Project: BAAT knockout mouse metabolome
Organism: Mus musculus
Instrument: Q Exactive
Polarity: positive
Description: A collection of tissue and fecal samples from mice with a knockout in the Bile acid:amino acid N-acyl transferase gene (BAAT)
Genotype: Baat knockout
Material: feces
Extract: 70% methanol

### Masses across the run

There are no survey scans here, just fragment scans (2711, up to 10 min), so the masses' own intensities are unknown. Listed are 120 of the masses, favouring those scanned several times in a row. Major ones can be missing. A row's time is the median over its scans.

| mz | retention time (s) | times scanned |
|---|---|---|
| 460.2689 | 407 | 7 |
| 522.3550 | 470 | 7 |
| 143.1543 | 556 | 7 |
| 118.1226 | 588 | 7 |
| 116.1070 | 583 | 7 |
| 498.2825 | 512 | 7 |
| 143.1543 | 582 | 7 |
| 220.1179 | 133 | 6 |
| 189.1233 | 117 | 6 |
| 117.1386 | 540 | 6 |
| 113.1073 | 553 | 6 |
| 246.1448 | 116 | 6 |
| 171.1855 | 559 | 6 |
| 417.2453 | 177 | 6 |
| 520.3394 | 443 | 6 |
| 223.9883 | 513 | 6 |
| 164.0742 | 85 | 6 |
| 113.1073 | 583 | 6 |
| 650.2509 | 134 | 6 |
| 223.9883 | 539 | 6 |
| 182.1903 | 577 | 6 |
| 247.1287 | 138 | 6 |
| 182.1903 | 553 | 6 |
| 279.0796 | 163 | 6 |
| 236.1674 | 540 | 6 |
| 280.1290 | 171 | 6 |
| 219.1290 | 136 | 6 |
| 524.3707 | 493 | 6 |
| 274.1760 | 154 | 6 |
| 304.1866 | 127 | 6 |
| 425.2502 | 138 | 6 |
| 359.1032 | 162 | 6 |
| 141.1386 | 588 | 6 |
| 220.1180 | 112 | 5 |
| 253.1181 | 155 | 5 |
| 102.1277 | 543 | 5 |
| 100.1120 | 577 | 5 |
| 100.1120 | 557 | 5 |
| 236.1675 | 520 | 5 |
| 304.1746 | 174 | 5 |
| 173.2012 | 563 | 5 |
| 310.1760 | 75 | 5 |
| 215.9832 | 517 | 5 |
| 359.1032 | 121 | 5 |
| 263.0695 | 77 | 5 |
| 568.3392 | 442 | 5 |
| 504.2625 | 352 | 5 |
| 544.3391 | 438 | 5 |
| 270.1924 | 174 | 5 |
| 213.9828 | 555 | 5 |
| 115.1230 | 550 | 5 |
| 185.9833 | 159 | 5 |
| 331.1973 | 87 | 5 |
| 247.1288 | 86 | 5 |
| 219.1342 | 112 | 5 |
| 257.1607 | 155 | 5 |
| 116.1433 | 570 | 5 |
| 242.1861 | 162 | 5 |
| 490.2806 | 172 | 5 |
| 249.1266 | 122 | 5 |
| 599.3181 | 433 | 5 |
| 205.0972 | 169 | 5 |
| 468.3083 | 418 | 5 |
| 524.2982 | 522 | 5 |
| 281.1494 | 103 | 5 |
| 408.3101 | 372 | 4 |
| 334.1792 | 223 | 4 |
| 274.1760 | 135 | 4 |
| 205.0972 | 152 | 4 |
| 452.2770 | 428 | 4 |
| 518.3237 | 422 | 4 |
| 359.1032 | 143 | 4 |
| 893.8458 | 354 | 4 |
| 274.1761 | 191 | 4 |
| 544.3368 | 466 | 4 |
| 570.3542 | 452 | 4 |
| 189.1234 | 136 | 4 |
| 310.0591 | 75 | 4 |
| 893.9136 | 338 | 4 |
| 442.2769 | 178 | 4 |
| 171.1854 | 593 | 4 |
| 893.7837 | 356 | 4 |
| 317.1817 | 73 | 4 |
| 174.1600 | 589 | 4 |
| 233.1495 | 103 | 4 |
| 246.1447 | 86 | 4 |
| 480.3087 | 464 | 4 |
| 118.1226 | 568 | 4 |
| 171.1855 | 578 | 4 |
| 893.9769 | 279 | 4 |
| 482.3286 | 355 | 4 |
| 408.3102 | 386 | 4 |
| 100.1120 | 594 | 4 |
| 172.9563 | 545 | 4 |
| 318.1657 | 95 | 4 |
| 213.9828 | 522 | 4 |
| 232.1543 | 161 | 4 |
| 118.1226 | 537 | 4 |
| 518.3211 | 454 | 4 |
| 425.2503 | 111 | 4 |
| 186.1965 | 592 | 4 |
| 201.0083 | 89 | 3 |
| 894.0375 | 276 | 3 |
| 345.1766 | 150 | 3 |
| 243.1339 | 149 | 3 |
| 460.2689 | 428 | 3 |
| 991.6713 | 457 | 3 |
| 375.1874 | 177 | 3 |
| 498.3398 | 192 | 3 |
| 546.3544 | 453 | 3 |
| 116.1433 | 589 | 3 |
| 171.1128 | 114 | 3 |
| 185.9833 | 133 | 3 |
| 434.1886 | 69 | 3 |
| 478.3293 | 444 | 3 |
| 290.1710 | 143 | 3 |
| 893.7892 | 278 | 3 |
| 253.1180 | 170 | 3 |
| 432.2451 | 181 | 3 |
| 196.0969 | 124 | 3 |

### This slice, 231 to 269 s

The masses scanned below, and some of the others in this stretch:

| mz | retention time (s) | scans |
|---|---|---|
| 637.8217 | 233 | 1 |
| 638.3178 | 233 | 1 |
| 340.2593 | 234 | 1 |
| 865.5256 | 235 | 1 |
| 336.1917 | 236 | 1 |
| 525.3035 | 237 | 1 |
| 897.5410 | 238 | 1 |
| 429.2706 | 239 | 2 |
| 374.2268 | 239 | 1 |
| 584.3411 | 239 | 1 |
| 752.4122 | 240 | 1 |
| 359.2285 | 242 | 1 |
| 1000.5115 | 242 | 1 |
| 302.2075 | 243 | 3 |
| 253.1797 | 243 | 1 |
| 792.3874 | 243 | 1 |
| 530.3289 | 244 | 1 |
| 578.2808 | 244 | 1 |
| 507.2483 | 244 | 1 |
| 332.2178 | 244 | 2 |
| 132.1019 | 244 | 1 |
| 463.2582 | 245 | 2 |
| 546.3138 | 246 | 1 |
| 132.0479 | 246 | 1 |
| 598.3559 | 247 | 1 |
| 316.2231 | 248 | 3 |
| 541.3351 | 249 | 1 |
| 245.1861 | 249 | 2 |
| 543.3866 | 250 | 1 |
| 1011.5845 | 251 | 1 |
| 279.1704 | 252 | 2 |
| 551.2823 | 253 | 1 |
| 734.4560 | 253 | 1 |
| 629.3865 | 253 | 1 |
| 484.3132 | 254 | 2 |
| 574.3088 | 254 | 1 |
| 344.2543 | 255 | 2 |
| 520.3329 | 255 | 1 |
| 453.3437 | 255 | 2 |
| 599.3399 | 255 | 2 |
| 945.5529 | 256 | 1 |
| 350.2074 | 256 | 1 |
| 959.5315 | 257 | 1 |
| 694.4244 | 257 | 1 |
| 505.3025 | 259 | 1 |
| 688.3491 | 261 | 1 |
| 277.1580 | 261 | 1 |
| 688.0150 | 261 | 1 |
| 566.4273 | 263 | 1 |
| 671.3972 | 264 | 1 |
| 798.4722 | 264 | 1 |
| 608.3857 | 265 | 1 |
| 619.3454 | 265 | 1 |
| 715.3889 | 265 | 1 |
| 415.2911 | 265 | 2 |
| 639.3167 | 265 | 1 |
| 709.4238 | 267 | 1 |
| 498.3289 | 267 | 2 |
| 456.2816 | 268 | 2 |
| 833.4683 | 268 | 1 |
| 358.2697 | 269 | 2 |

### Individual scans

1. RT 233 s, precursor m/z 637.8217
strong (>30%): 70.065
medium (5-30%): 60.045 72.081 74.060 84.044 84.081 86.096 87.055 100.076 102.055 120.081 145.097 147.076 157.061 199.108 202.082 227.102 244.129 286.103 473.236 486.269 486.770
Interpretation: Fragments with one fitting formula: 157.061 C6H9N2O3+, 147.076 C5H11N2O3+, 145.097 C6H13N2O2+, 120.081 C8H10N+, 102.055 C4H8NO2+, 100.076 C5H10NO+, 87.055 C3H7N2O+, 86.096 C5H12N+, 84.081 C5H10N+, 84.044 C4H6NO+, 74.060 C3H8NO+, 72.081 C4H10N+, 70.065 C4H8N+, 60.045 C2H6NO+. Formula: undetermined. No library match.

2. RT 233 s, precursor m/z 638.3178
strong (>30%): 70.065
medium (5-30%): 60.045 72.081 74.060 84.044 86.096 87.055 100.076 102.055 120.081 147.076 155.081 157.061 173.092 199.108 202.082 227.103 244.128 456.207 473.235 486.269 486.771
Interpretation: Ion formula probably C33H44N5O8+.
Peaks:
  60.045 C2H6NO+
  70.065 C4H8N+
  72.081 C4H10N+
  74.060 C3H8NO+
  84.044 C4H6NO+
  86.096 C5H12N+
  87.055 C3H7N2O+
  100.076 C5H10NO+
  102.055 C4H8NO2+
  120.081 C8H10N+
  147.076 C5H11N2O3+
  155.081 C7H11N2O2+
  157.061 C6H9N2O3+
  173.092 C7H13N2O3+
  199.108 C9H15N2O3+
  202.082 C7H12N3O4+
  227.103 C10H15N2O4+
  244.128 C10H18N3O4+
  486.269 C25H36N5O5+
Structure candidates for C33H43N5O8 [M+H]+, most likely first:
  CC(C)C(NC(=O)C1CCCN1C(=O)C(N)CCC(=O)O)C(=O)NC(Cc1ccccc1)C(=O)NC(Cc1ccccc1)C(=O)O (in silico) (0.06)
  CC(C)CC(N)C(=O)N1CCCC1C(=O)NC(Cc1ccccc1)C(=O)NC(Cc1ccccc1)C(=O)NC(CC(=O)O)C(=O)O (0.05)
  not listed (0.89)

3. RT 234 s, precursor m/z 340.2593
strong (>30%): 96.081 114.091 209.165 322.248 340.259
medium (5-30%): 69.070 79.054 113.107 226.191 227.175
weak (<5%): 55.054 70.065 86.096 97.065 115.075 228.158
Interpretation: Likely O=C1CCCCCNC(=O)CCCCCNC(=O)CCCCCN1 (C18H33N3O3, [M+H]+). Likely class: Lactams.
Peaks:
  69.070 C5H9+
  79.054 C6H7+
  96.081 C6H10N+
  97.065 C6H9O+
  113.107 C6H13N2+
  114.091 C6H12NO+
  209.165 C12H21N2O+
  226.191 C12H24N3O+
  227.175 C12H23N2O2+
  322.248 C18H32N3O2+
  340.259 C18H34N3O3+ precursor
Structure candidates for C18H33N3O3 [M+H]+, most likely first:
  O=C1CCCCCNC(=O)CCCCCNC(=O)CCCCCN1 (0.75)
  not listed (0.25)

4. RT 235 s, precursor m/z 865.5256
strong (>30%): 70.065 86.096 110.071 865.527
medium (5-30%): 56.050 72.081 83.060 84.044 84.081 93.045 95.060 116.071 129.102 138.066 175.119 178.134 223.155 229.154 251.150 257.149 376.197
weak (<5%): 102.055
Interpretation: Ion formula probably C38H73N8O14+. This ion alone may not settle the call.
Peaks:
  56.050 C3H6N+
  70.065 C4H8N+
  72.081 C4H10N+
  83.060 C4H7N2+
  84.044 C4H6NO+
  84.081 C5H10N+
  86.096 C5H12N+
  93.045 C5H5N2+
  95.060 C5H7N2+
  102.055 C4H8NO2+
  110.071 C5H8N3+
  116.071 C5H10NO2+
  129.102 C6H13N2O+
  138.066 C6H8N3O+
  175.119 C6H15N4O2+
  178.134 C10H16N3+
  223.155 C11H19N4O+
  229.154 C11H21N2O3+
  257.149 C12H21N2O4+
  865.527 C38H73N8O14+ precursor

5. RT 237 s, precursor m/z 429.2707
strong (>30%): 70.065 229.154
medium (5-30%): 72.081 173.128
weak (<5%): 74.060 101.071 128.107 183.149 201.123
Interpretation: Likely formula C20H36N4O6 ([M+H]+, ion C20H37N4O6+).
Peaks:
  70.065 C4H8N+
  72.081 C4H10N+
  101.071 C4H9N2O+
  128.107 C7H14NO+
  173.128 C8H17N2O2+
  229.154 C11H21N2O3+
Structure candidates for C20H36N4O6 [M+H]+, most likely first:
  CCC(C)C(NC(=O)C1CCCN1C(=O)C(NC(=O)C(N)C(C)O)C(C)C)C(=O)O (in silico) (0.09)
  CC(C)CC(NC(=O)C1CCCN1C(=O)C(NC(=O)C(N)C(C)O)C(C)C)C(=O)O (in silico) (0.03)
  not listed (0.88)

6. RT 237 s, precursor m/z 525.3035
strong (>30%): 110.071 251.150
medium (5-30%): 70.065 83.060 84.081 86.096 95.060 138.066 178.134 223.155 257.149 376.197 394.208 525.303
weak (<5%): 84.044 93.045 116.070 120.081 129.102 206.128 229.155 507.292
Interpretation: Fragments with one fitting formula: 138.066 C6H8N3O+, 110.071 C5H8N3+, 95.060 C5H7N2+, 86.096 C5H12N+, 84.081 C5H10N+, 83.060 C4H7N2+, 70.065 C4H8N+. Tentative formulas, best first: C24H41N6O7+ 0.41. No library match.

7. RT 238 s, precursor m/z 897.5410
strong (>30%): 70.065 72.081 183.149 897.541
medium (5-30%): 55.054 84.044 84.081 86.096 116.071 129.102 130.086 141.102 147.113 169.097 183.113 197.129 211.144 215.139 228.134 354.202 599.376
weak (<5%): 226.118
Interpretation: Fragments with one fitting formula: 169.097 C8H13N2O2+, 147.113 C6H15N2O2+, 141.102 C7H13N2O+, 130.086 C6H12NO2+, 129.102 C6H13N2O+, 116.071 C5H10NO2+, 86.096 C5H12N+, 84.081 C5H10N+, 84.044 C4H6NO+, 72.081 C4H10N+, 70.065 C4H8N+, 55.054 C4H7+. Formula: undetermined. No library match.

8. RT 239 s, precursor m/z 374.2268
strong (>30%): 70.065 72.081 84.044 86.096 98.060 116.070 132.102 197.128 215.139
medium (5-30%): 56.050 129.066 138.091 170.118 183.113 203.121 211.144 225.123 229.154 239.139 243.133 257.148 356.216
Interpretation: Ion formula probably C17H32N3O6+. A better scan would help confirm this.
Peaks:
  56.050 C3H6N+
  70.065 C4H8N+
  72.081 C4H10N+
  84.044 C4H6NO+
  86.096 C5H12N+
  98.060 C5H8NO+
  116.070 C5H10NO2+
  129.066 C5H9N2O2+
  132.102 C6H14NO2+
  138.091 C8H12NO+
  170.118 C9H16NO2+
  183.113 C9H15N2O2+
  197.128 C10H17N2O2+
  211.144 C11H19N2O2+
  215.139 C10H19N2O3+
  225.123 C11H17N2O3+
  229.154 C11H21N2O3+
  239.139 C12H19N2O3+
  243.133 C11H19N2O4+

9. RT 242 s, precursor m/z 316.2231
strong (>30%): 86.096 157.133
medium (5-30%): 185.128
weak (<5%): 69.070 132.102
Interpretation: Likely formula C15H29N3O4 ([M+H]+, ion C15H30N3O4+).
Peaks:
  86.096 C5H12N+
  157.133 C8H17N2O+
  185.128 C9H17N2O2+
Structure candidates for C15H29N3O4 [M+H]+, most likely first:
  Ala-Ile-Ile, CCC(C)C(NC(=O)C(NC(=O)C(C)N)C(C)CC)C(=O)O (0.08)
  Ala-Ile-Leu, CCC(C)C(NC(=O)C(C)N)C(=O)NC(CC(C)C)C(=O)O (0.06)
  Ala-Leu-Ile, CCC(C)C(NC(=O)C(CC(C)C)NC(=O)C(C)N)C(=O)O (0.05)
  Ala-Leu-Leu, CC(C)CC(NC(=O)C(CC(C)C)NC(=O)C(C)N)C(=O)O (0.03)
  not listed (0.78)

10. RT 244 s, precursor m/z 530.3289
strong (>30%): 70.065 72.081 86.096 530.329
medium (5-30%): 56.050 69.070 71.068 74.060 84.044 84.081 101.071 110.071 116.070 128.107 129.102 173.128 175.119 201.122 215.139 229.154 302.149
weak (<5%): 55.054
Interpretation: Ion formula probably C23H44N7O7+.
Peaks:
  55.054 C4H7+
  56.050 C3H6N+
  69.070 C5H9+
  70.065 C4H8N+
  72.081 C4H10N+
  74.060 C3H8NO+
  84.044 C4H6NO+
  84.081 C5H10N+
  86.096 C5H12N+
  101.071 C4H9N2O+
  110.071 C5H8N3+
  116.070 C5H10NO2+
  128.107 C7H14NO+
  129.102 C6H13N2O+
  173.128 C8H17N2O2+
  175.119 C6H15N4O2+
  201.122 C9H17N2O3+
  215.139 C10H19N2O3+
  229.154 C11H21N2O3+
  530.329 C23H44N7O7+ precursor

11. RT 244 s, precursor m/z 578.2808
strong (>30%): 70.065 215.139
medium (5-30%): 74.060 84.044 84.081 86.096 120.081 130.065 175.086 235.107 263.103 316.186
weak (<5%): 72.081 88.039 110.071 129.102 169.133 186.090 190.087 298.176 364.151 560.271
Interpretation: Ion formula probably C27H40N5O9+.
Peaks:
  70.065 C4H8N+
  72.081 C4H10N+
  74.060 C3H8NO+
  84.044 C4H6NO+
  84.081 C5H10N+
  86.096 C5H12N+
  110.071 C5H8N3+
  120.081 C8H10N+
  129.102 C6H13N2O+
  130.065 C9H8N+
  175.086 C10H11N2O+
  215.139 C10H19N2O3+
  235.107 C12H15N2O3+
  263.103 C13H15N2O4+
  316.186 C14H26N3O5+

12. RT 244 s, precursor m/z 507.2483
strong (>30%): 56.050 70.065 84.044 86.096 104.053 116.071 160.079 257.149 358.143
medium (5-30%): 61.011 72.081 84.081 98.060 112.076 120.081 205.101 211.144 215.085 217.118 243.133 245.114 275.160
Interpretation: Tentative formulas, best first: C21H39N4O8S+ 0.50. The first would be C21H38N4O8S as [M+H]+. If C21H39N4O8S+: peaks explained: 358.143 C15H24N3O5S+, 275.160 C12H23N2O5+, 257.149 C12H21N2O4+, 245.114 C10H17N2O5+, 243.133 C11H19N2O4+, 217.118 C9H17N2O4+, 211.144 C11H19N2O2+, 160.079 C7H14NOS+, 120.081 C8H10N+, 116.071 C5H10NO2+, 112.076 C6H10NO+, 104.053 C4H10NS+, 98.060 C5H8NO+, 86.096 C5H12N+, 84.081 C5H10N+, 84.044 C4H6NO+, 72.081 C4H10N+, 70.065 C4H8N+, 61.011 C2H5S+, 56.050 C3H6N+. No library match.

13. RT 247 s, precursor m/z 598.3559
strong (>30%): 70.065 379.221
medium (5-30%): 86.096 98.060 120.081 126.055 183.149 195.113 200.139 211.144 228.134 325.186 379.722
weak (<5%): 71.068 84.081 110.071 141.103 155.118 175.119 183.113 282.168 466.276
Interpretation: Fragments with one fitting formula: 126.055 C6H8NO2+, 120.081 C8H10N+, 98.060 C5H8NO+, 86.096 C5H12N+, 70.065 C4H8N+. Formula: undetermined. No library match.

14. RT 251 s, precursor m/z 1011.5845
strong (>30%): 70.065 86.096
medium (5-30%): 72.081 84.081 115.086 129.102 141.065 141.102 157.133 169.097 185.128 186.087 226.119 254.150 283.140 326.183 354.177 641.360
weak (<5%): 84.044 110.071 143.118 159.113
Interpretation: Likely formula C25H39N5O6 ([2M+H]+, ion C50H79N10O12+). This ion alone may not settle the call.
Peaks:
  70.065 C4H8N+
  72.081 C4H10N+
  84.044 C4H6NO+
  84.081 C5H10N+
  86.096 C5H12N+
  110.071 C5H8N3+
  115.086 C5H11N2O+
  129.102 C6H13N2O+
  141.065 C6H9N2O2+
  141.102 C7H13N2O+
  143.118 C7H15N2O+
  157.133 C8H17N2O+
  159.113 C7H15N2O2+
  169.097 C8H13N2O2+
  185.128 C9H17N2O2+
  186.087 C7H12N3O3+
  226.119 C10H16N3O3+
  254.150 C12H20N3O3+
  283.140 C12H19N4O4+

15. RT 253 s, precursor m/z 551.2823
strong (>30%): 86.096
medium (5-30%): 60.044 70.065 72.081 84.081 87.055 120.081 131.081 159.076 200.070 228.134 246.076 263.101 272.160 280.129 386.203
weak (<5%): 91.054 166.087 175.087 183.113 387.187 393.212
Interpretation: Fragments with one fitting formula: 159.076 C6H11N2O3+, 131.081 C5H11N2O2+, 120.081 C8H10N+, 87.055 C3H7N2O+, 86.096 C5H12N+, 84.081 C5H10N+, 72.081 C4H10N+, 70.065 C4H8N+, 60.044 C2H6NO+. Tentative formulas, best first: C25H39N6O8+ 0.28. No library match.

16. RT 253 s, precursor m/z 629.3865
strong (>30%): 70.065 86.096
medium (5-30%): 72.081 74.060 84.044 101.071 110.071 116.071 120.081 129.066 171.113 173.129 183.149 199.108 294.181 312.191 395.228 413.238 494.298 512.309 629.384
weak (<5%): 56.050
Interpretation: Likely formula C29H52N6O9 ([M+H]+, ion C29H53N6O9+).
Peaks:
  56.050 C3H6N+
  70.065 C4H8N+
  72.081 C4H10N+
  74.060 C3H8NO+
  84.044 C4H6NO+
  86.096 C5H12N+
  101.071 C4H9N2O+
  110.071 C5H8N3+
  116.071 C5H10NO2+
  120.081 C8H10N+
  129.066 C5H9N2O2+
  171.113 C8H15N2O2+
  173.129 C8H17N2O2+
  183.149 C10H19N2O+
  199.108 C9H15N2O3+
  294.181 C15H24N3O3+
  312.191 C15H26N3O4+
  413.238 C19H33N4O6+
  494.298 C24H40N5O6+
  629.384 C29H53N6O9+ precursor

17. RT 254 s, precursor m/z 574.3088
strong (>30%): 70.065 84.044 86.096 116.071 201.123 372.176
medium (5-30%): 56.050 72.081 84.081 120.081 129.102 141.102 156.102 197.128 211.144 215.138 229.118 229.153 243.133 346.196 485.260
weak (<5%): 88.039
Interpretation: Likely formula C25H43N5O10 ([M+H]+, ion C25H44N5O10+). A better scan would help confirm this.
Peaks:
  56.050 C3H6N+
  70.065 C4H8N+
  72.081 C4H10N+
  84.044 C4H6NO+
  84.081 C5H10N+
  86.096 C5H12N+
  88.039 C3H6NO2+
  116.071 C5H10NO2+
  120.081 C8H10N+
  129.102 C6H13N2O+
  141.102 C7H13N2O+
  156.102 C8H14NO2+
  197.128 C10H17N2O2+
  201.123 C9H17N2O3+
  211.144 C11H19N2O2+
  215.138 C10H19N2O3+
  229.118 C10H17N2O4+
  243.133 C11H19N2O4+
  346.196 C15H28N3O6+
  372.176 C16H26N3O7+
  485.260 C22H37N4O8+

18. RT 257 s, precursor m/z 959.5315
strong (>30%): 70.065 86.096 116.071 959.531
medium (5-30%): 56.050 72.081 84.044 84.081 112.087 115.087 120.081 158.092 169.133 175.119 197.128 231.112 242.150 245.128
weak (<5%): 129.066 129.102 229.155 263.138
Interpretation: Fragments with one fitting formula: 169.133 C9H17N2O+, 158.092 C6H12N3O2+, 120.081 C8H10N+, 116.071 C5H10NO2+, 115.087 C5H11N2O+, 112.087 C5H10N3+, 86.096 C5H12N+, 84.081 C5H10N+, 84.044 C4H6NO+, 72.081 C4H10N+, 70.065 C4H8N+, 56.050 C3H6N+. Formula: undetermined. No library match.

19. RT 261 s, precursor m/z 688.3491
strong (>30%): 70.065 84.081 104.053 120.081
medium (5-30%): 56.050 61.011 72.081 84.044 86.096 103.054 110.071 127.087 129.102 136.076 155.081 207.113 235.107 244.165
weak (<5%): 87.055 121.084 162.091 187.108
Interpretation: Fragments with one fitting formula: 155.081 C7H11N2O2+, 136.076 C8H10NO+, 129.102 C6H13N2O+, 127.087 C6H11N2O+, 120.081 C8H10N+, 110.071 C5H8N3+, 103.054 C8H7+, 86.096 C5H12N+, 84.081 C5H10N+, 84.044 C4H6NO+, 72.081 C4H10N+, 70.065 C4H8N+, 56.050 C3H6N+. Formula: undetermined. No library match.

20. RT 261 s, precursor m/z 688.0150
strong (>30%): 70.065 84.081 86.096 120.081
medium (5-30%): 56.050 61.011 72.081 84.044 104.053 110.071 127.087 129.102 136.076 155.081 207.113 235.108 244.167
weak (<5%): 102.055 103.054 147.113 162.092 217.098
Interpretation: Fragments with one fitting formula: 155.081 C7H11N2O2+, 136.076 C8H10NO+, 129.102 C6H13N2O+, 127.087 C6H11N2O+, 120.081 C8H10N+, 110.071 C5H8N3+, 86.096 C5H12N+, 84.081 C5H10N+, 84.044 C4H6NO+, 72.081 C4H10N+, 70.065 C4H8N+, 56.050 C3H6N+. Formula: undetermined. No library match.

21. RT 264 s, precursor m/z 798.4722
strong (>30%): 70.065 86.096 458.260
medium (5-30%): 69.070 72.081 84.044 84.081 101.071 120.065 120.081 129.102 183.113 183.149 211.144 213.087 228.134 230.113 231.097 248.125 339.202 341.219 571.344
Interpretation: Fragments with one fitting formula: 129.102 C6H13N2O+, 120.081 C8H10N+, 120.065 C4H10NO3+, 101.071 C4H9N2O+, 86.096 C5H12N+, 84.081 C5H10N+, 84.044 C4H6NO+, 72.081 C4H10N+, 70.065 C4H8N+, 69.070 C5H9+. Formula: undetermined. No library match.

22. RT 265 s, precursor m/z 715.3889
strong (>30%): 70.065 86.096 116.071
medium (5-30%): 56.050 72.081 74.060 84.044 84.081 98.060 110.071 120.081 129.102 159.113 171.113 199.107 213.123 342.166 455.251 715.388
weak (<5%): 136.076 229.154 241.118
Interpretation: Fragments with one fitting formula: 171.113 C8H15N2O2+, 159.113 C7H15N2O2+, 129.102 C6H13N2O+, 120.081 C8H10N+, 116.071 C5H10NO2+, 110.071 C5H8N3+, 98.060 C5H8NO+, 86.096 C5H12N+, 84.081 C5H10N+, 84.044 C4H6NO+, 74.060 C3H8NO+, 72.081 C4H10N+, 70.065 C4H8N+, 56.050 C3H6N+. Formula: undetermined. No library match.

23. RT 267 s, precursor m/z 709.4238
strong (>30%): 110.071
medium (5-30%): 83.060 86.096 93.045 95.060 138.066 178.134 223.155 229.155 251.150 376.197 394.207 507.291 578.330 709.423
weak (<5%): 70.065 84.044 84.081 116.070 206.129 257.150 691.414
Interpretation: Fragments with one fitting formula: 138.066 C6H8N3O+, 110.071 C5H8N3+, 95.060 C5H7N2+, 93.045 C5H5N2+, 86.096 C5H12N+, 83.060 C4H7N2+. Formula: undetermined. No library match.

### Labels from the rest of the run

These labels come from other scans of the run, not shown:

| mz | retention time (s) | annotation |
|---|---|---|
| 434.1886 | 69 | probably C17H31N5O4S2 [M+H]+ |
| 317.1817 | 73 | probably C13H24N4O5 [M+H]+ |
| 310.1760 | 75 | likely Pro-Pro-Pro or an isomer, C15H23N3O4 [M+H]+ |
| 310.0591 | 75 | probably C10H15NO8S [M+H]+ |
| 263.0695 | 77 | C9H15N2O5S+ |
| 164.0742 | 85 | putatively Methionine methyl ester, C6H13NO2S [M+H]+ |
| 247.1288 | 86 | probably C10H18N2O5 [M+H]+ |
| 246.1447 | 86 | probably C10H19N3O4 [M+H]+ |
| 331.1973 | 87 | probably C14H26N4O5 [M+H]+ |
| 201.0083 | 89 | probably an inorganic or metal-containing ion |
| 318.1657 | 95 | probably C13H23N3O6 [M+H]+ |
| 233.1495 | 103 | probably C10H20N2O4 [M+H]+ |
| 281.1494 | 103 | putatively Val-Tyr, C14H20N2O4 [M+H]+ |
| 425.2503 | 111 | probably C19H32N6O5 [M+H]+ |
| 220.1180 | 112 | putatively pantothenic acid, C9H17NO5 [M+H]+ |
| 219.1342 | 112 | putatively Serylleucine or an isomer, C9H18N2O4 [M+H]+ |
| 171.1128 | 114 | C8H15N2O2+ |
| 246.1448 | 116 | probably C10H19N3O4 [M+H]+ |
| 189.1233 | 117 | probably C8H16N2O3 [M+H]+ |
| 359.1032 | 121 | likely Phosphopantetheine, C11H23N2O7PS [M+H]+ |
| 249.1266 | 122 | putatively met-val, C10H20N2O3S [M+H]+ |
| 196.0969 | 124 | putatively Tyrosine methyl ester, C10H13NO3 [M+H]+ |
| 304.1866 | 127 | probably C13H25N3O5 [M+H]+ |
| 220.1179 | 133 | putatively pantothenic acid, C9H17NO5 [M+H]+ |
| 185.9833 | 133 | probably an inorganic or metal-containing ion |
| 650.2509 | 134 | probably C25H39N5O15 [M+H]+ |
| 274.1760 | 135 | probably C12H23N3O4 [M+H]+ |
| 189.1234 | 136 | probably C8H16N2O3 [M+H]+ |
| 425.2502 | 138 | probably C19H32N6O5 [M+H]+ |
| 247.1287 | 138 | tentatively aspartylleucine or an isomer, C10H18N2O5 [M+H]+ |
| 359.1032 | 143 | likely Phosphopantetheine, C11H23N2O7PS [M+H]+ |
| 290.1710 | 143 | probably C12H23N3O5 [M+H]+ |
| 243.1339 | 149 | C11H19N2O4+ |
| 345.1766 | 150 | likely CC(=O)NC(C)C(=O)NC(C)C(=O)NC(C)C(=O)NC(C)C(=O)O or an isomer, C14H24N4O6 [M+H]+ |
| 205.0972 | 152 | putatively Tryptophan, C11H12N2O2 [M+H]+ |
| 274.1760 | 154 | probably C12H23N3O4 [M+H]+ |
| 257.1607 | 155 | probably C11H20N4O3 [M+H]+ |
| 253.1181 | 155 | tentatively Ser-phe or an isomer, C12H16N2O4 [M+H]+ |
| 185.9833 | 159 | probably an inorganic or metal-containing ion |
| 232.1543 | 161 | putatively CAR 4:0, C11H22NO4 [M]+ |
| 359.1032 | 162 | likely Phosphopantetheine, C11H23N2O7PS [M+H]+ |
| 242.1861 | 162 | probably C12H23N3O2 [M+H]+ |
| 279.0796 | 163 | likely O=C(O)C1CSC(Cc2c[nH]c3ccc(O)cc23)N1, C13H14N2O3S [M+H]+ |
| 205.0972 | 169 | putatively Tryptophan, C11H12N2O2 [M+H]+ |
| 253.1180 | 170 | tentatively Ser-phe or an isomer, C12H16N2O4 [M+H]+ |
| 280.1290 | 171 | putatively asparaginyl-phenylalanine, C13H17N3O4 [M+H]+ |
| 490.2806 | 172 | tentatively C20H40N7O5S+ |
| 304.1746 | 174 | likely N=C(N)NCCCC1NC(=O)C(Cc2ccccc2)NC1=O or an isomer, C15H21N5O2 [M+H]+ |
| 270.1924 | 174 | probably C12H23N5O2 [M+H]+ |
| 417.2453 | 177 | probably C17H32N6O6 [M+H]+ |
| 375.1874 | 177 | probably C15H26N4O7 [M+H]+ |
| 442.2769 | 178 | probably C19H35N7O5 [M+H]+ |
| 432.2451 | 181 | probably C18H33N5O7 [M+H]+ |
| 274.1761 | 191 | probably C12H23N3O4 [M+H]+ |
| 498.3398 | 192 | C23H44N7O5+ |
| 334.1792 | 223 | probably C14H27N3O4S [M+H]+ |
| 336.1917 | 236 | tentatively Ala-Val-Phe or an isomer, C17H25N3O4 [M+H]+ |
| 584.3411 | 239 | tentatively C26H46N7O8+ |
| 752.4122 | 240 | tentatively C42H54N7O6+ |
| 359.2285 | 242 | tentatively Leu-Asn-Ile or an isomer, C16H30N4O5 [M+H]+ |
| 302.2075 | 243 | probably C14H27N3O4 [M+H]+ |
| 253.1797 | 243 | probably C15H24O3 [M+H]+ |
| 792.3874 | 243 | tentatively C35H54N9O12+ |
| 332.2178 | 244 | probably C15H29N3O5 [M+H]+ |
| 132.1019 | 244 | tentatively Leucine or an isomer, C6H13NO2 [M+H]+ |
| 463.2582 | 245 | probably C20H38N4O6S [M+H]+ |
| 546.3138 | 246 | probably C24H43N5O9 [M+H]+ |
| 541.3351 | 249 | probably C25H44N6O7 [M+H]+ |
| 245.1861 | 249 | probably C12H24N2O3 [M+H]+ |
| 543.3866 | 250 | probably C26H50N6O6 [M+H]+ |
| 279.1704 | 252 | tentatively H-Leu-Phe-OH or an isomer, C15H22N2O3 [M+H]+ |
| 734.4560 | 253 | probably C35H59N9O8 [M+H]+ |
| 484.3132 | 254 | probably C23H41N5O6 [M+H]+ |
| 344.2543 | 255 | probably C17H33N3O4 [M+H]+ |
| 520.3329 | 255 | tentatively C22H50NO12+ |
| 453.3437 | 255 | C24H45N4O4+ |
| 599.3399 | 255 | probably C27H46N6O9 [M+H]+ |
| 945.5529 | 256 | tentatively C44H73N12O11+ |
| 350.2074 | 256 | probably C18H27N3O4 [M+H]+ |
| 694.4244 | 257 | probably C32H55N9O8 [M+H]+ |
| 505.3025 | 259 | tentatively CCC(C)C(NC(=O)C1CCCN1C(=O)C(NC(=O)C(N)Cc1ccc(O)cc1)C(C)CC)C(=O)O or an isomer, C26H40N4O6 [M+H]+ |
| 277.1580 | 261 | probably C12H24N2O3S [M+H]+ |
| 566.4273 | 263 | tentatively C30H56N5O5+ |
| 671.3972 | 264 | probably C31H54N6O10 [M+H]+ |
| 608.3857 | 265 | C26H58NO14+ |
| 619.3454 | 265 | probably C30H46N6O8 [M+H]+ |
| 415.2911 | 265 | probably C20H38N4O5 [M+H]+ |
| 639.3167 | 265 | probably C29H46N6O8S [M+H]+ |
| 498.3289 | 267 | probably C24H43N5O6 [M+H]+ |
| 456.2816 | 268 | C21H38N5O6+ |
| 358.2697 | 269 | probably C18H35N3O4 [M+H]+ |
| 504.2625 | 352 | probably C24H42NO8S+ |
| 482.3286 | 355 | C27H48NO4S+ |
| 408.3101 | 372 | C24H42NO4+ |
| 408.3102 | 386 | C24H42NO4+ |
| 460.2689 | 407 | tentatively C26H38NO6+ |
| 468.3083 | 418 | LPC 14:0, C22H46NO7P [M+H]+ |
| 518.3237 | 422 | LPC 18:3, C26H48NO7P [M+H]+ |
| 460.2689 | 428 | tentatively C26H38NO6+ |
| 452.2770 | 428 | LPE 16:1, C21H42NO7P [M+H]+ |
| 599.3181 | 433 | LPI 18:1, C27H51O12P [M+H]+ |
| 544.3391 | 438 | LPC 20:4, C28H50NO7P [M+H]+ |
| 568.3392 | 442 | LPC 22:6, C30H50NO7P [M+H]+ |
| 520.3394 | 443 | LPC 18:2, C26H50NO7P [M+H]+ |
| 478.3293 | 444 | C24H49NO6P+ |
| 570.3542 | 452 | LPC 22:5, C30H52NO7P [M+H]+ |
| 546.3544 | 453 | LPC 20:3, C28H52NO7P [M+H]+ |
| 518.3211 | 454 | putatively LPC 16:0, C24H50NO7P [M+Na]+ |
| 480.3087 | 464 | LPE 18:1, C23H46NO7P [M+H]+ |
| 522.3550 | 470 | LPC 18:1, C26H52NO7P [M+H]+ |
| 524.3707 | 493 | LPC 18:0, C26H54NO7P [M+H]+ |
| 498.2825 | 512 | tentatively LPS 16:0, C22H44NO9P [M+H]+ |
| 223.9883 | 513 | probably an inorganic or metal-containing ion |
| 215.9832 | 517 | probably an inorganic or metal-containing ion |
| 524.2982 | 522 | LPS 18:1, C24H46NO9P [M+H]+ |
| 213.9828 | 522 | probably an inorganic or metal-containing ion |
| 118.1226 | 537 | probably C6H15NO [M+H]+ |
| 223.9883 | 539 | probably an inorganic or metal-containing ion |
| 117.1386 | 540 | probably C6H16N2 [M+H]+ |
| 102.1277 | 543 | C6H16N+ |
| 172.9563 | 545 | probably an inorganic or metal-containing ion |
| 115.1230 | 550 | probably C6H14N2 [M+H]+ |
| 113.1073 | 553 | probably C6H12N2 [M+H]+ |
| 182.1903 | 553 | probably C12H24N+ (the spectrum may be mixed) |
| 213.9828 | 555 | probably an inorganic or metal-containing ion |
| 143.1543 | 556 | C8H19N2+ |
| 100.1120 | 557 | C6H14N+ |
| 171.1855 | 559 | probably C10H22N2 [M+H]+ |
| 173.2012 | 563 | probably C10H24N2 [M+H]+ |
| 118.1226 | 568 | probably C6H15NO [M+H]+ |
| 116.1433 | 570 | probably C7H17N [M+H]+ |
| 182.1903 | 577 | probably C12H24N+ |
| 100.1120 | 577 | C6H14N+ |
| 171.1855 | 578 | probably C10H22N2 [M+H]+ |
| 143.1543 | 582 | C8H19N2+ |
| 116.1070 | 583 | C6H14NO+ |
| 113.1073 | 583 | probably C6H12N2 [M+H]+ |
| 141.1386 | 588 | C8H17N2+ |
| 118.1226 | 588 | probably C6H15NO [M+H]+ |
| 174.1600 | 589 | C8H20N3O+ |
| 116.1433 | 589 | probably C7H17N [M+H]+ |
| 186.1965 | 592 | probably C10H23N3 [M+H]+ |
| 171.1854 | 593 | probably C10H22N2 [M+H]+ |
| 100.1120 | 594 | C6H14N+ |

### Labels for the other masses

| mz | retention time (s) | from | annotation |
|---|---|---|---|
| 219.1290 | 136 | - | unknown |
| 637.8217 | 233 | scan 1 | unknown |
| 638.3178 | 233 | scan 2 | tentatively C33H44N5O8+ |
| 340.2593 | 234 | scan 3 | likely O=C1CCCCCNC(=O)CCCCCNC(=O)CCCCCN1, C18H33N3O3 [M+H]+, usually a lab contaminant |
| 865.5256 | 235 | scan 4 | tentatively C38H73N8O14+ |
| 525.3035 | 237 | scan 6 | unknown |
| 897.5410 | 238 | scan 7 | unknown |
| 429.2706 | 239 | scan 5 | probably C20H36N4O6 [M+H]+ |
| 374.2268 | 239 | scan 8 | tentatively C17H32N3O6+ |
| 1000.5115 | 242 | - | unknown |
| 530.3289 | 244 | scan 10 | tentatively C23H44N7O7+ |
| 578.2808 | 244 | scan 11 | tentatively C27H40N5O9+ |
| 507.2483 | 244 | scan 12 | unknown |
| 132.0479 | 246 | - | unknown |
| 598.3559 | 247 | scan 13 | unknown |
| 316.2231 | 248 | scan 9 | probably C15H29N3O4 [M+H]+ |
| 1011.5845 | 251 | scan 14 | probably C25H39N5O6 [2M+H]+ |
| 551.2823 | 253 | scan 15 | unknown |
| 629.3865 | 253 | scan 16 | probably C29H52N6O9 [M+H]+ |
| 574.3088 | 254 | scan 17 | probably C25H43N5O10 [M+H]+ |
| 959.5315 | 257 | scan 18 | unknown |
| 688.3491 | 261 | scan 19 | unknown |
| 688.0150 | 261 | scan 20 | unknown |
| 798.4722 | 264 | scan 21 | unknown |
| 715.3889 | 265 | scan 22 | unknown |
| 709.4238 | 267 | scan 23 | unknown |
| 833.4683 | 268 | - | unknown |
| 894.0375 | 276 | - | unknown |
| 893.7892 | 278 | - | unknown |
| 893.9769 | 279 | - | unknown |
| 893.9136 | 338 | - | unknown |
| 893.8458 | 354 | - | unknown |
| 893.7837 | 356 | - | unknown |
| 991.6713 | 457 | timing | probably [2M+H]+ of the molecule that gives 518.3211 (putatively LPC 16:0) |
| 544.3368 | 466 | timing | probably [M+Na]+ of the molecule that gives 522.3550 (LPC 18:1) |
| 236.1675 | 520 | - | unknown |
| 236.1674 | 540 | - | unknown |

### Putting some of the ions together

- At 454 s, 2 masses probably come from one molecule, putatively LPC 16:0 (C24H50NO7P): 518.3211 [M+Na]+ and 991.6713 [2M+H]+.
- At 470 s, 2 masses probably come from one molecule, LPC 18:1 (C26H52NO7P): 522.3550 [M+H]+ and 544.3368 [M+Na]+.